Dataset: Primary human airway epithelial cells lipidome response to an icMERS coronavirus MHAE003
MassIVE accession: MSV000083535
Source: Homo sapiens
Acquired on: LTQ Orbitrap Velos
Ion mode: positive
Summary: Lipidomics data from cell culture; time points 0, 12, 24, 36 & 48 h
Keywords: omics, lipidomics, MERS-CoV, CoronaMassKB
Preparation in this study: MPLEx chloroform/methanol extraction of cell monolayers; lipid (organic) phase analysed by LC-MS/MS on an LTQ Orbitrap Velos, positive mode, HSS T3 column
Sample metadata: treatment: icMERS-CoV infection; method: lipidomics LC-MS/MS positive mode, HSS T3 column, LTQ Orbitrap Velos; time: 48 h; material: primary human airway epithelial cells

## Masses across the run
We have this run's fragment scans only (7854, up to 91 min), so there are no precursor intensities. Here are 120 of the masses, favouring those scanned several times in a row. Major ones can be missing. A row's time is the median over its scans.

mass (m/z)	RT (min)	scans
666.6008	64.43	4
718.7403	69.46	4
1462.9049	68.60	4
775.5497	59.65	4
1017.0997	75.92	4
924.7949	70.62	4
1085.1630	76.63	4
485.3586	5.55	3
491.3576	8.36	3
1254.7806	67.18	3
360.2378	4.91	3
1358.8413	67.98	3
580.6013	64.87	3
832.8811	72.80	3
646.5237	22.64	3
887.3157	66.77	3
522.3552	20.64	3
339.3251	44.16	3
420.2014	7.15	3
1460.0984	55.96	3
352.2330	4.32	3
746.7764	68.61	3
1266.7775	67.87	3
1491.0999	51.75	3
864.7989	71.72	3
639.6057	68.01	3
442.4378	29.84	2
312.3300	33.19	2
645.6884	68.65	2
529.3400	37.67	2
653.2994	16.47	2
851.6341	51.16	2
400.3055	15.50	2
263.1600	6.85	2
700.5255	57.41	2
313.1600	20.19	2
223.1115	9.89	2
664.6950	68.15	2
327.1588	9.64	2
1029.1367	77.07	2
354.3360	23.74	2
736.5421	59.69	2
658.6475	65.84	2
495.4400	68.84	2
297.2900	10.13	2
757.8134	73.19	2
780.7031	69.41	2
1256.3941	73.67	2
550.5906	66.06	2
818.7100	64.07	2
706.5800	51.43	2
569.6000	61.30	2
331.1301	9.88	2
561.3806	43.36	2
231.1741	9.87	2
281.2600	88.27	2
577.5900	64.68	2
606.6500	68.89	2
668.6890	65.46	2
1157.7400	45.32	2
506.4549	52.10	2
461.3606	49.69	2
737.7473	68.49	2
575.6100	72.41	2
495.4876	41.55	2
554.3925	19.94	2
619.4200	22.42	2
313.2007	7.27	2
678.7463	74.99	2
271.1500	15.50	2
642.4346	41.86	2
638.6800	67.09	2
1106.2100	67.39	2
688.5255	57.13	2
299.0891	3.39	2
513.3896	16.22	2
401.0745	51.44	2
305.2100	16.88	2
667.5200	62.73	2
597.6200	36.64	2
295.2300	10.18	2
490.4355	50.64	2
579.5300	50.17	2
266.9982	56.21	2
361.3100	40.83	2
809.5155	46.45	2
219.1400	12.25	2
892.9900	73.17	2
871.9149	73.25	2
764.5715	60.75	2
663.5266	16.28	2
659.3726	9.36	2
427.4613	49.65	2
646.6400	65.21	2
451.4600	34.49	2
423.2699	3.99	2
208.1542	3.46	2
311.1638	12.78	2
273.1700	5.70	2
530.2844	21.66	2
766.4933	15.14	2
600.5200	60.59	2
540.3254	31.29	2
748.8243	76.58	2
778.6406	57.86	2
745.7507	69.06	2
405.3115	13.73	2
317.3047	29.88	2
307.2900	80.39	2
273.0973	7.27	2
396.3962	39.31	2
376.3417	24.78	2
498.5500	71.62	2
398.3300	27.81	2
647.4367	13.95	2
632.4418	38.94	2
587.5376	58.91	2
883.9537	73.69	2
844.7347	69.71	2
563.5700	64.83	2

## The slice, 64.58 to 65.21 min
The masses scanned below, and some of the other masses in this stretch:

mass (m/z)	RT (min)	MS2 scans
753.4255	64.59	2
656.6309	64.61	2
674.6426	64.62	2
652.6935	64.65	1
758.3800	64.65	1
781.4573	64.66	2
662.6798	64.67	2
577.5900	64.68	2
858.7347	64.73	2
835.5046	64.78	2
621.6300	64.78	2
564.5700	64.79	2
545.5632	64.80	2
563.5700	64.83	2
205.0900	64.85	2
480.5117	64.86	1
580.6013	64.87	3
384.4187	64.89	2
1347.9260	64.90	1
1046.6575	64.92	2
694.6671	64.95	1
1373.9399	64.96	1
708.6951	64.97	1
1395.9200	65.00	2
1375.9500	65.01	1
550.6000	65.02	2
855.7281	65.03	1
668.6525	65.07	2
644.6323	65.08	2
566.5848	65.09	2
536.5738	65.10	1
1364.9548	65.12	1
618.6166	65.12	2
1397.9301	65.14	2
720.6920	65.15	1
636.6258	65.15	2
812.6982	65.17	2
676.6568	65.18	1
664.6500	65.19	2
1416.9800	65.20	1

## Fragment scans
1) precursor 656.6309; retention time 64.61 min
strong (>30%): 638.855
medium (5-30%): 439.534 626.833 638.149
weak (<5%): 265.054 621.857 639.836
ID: Ion formula probably C44H82NO2+. A better scan would help confirm this. Much of the strong signal is not assigned to this ion.

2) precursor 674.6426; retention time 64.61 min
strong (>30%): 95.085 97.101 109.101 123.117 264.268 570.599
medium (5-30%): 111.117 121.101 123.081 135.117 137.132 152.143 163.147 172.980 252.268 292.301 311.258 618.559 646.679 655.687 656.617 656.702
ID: Probably Cer 44:3;O2, C44H83NO3, as [M+H]+.
Peak assignments: 95.085 C7H11+; 97.101 C7H13+; 109.101 C8H13+; 111.117 C8H15+; 121.101 C9H13+; 123.081 C8H11O+; 123.117 C9H15+; 135.117 C10H15+; 137.132 C10H17+; 152.143 C10H18N+; 163.147 C12H19+; 252.268 C17H34N+; 264.268 C18H34N+; 292.301 C20H38N+; 311.258 C19H35O3+; 570.599 C40H76N+ (C4H8O3 lost)

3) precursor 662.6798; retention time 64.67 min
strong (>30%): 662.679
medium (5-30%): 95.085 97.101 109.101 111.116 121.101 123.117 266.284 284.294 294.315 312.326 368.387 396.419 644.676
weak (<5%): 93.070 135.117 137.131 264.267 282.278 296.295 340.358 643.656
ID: Reads as inorganic or metal-containing ion. A better scan would help confirm this.

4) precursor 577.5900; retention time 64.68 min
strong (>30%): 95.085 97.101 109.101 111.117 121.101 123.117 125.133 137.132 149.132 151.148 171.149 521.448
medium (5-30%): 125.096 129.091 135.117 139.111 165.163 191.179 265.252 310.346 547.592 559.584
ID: C39H77O2+; most likely C39H76O2 as [M+H]+. No structure assigned.
Peak assignments: 95.085 C7H11+; 97.101 C7H13+; 109.101 C8H13+; 111.117 C8H15+; 121.101 C9H13+; 123.117 C9H15+; 125.096 C8H13O+; 125.133 C9H17+; 129.091 C7H13O2+; 135.117 C10H15+; 137.132 C10H17+; 139.111 C9H15O+; 149.132 C11H17+; 151.148 C11H19+; 165.163 C12H21+; 191.179 C14H23+; 265.252 C18H33O+

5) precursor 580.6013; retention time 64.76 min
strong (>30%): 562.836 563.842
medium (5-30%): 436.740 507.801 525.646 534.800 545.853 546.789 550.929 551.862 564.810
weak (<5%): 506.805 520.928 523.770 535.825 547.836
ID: The ion is C38H78NO2+. A better scan would help confirm this.

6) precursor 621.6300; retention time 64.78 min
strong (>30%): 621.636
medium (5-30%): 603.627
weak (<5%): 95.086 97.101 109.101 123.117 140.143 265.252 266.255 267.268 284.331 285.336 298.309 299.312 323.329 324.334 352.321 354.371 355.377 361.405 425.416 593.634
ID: Precursor loses CO to 593.634. By mass alone: 140.143 C9H18N+, 123.117 C9H15+, 109.101 C8H13+, 97.101 C7H13+, 95.086 C7H11+.

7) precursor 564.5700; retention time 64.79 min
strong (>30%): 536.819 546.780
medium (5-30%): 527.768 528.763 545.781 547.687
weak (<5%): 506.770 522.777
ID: The ion is C37H74NO2+. A better scan would help confirm this.

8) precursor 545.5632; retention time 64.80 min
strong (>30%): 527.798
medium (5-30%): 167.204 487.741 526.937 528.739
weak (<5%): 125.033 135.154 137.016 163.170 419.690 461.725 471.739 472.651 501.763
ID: The ion is C38H73O+. This ion alone may not settle the call.

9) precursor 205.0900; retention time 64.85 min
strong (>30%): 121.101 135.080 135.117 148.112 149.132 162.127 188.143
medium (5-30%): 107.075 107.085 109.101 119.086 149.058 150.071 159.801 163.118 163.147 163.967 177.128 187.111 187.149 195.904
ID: By mass alone: 109.101 C8H13+.

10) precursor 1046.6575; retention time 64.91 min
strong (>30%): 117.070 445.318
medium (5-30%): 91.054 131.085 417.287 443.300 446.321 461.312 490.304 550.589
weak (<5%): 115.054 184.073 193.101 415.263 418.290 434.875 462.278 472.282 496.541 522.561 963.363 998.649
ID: By mass alone: 131.085 C10H11+, 117.070 C9H9+, 91.054 C7H7+. Commonly read as 91.054 (benzyl or tropylium), though other structures fit.

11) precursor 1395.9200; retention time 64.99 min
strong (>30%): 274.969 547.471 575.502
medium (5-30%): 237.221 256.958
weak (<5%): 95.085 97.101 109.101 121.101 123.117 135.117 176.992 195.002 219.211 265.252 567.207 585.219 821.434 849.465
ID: C75H138NaO17P2+; most likely C75H138O17P2 as [M+Na]+. No structure assigned. Likely class: Glycerophospholipids.
Peak assignments: 95.085 C7H11+; 121.101 C9H13+; 135.117 C10H15+; 237.221 C16H29O+; 256.958 C3H8NaO8P2+; 274.969 C3H10NaO9P2+

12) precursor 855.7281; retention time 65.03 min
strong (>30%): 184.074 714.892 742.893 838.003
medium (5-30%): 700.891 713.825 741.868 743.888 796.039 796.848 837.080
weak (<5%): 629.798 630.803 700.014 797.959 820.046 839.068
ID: Fragments are those of a sphingomyelin. Mass fits SM 45:2;O2, C50H99N2O6P, as [M+H]+. Only the total of carbons and double bonds is known.

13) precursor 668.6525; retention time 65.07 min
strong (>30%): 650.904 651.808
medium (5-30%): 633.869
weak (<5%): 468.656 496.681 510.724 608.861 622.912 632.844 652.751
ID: The ion is C42H86NO4+. A better scan would help confirm this. Much of the strong signal is not assigned to this ion.

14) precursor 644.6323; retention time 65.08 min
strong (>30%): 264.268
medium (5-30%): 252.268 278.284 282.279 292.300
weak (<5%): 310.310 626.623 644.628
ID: [M+H-H2O]+ of Cer 18:1;O2/25:1, C43H83NO3 (rule-based lipid annotation).
Peak assignments: 252.268 C17H34N+; 264.268 C18H34N+; 278.284 C19H36N+; 282.279 C18H36NO+; 292.300 C20H38N+; 644.628 C43H82NO2+ (precursor)

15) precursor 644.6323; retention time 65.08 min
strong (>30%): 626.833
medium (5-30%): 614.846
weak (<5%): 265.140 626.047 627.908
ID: The ion is C43H82NO2+. A better scan would help confirm this. Much of the strong signal is not assigned to this ion.

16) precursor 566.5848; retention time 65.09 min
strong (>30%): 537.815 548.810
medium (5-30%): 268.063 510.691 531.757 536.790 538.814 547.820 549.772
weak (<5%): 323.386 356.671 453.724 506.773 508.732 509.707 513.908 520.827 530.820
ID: The ion is C37H76NO2+. A better scan would help confirm this.

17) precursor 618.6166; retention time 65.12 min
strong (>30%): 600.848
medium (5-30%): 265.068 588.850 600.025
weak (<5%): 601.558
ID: The ion is C41H80NO2+. A better scan would help confirm this. Much of the strong signal is not assigned to this ion.

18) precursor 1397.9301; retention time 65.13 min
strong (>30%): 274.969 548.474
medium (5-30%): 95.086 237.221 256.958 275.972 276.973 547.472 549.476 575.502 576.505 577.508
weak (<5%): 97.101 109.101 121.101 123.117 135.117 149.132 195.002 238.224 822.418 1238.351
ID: Ion formula probably C75H138NaO17P2+. What was isolated is the M+2 isotope of that ion.

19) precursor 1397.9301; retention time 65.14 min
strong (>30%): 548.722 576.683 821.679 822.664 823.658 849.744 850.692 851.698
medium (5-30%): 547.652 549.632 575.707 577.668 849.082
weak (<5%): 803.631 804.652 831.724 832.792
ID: Ion formula probably C75H138NaO17P2+. What was isolated is the M+2 isotope of that ion.

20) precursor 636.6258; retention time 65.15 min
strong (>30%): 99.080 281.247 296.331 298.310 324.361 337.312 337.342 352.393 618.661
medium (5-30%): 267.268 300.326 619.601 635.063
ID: Ion formula probably C41H82NO3+. A better scan would help confirm this.
Peak assignments: 99.080 C6H11O+; 267.268 C18H35O+; 281.247 C18H33O2+; 296.331 C20H42N+; 298.310 C19H40NO+; 300.326 C19H42NO+; 324.361 C22H46N+; 352.393 C24H50N+; 619.601 C41H79O3+ (NH3 lost)

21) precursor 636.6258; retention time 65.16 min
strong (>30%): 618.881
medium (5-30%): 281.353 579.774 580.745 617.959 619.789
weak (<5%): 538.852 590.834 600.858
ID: Ion formula probably C41H82NO3+. A better scan would help confirm this.

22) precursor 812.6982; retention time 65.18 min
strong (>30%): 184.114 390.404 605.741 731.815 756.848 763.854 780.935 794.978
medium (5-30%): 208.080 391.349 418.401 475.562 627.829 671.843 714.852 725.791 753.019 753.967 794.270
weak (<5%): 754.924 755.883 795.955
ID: The ion is C48H94NO8+. A better scan would help confirm this. Much of the strong signal is not assigned to this ion.

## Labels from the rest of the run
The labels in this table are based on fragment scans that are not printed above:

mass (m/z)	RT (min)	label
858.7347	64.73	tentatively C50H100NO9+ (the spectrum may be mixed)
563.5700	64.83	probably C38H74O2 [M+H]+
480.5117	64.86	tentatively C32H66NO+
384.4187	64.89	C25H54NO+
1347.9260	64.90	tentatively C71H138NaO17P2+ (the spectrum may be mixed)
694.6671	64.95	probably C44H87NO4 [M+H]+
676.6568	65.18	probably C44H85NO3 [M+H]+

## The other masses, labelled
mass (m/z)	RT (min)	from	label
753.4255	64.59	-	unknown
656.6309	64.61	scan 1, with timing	probably [M+H-H2O]+ of the molecule that gives 674.6426 (likely Cer 44:3;O2)
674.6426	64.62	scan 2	likely Cer 44:3;O2, C44H83NO3 [M+H]+
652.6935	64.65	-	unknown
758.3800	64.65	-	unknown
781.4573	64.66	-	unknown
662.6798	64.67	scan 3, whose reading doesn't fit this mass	unknown
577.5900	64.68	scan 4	probably C39H76O2 [M+H]+
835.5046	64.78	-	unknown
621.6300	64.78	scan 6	unknown
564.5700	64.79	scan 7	probably C37H74NO2+
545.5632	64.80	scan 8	probably C38H73O+
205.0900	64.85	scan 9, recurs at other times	unknown (perhaps background, or a peak's tail)
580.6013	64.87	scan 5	probably C38H78NO2+
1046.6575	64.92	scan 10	unknown
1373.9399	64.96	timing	probably [M+H]+ of the molecule that gives 1395.9200 (C75H138O17P2)
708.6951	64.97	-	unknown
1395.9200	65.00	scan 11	probably C75H138O17P2 [M+Na]+
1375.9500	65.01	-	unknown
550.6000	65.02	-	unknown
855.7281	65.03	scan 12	SM 45:2;O2, C50H99N2O6P [M+H]+
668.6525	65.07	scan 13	probably C42H86NO4+ (the spectrum may be mixed)
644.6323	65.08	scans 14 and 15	Cer 18:1;O2/25:1, C43H83NO3 [M+H-H2O]+
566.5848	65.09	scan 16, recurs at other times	probably C37H76NO2+ (perhaps background, or a peak's tail)
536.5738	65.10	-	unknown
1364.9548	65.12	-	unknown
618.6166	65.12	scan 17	probably C41H80NO2+ (the spectrum may be mixed)
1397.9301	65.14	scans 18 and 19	perhaps an isotope peak of C75H138NaO17P2+
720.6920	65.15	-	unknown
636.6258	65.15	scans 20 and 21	tentatively C41H82NO3+
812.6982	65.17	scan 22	probably C48H94NO8+ (the spectrum may be mixed)
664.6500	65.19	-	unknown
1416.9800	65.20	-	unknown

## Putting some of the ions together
- At 64.62 min, 2 masses probably come from one molecule, likely Cer 44:3;O2 (C44H83NO3): 674.6426 [M+H]+ and 656.6309 [M+H-H2O]+.
- At 65.00 min, 2 masses probably come from one molecule, C75H138O17P2: 1395.9200 [M+Na]+ and 1373.9399 [M+H]+.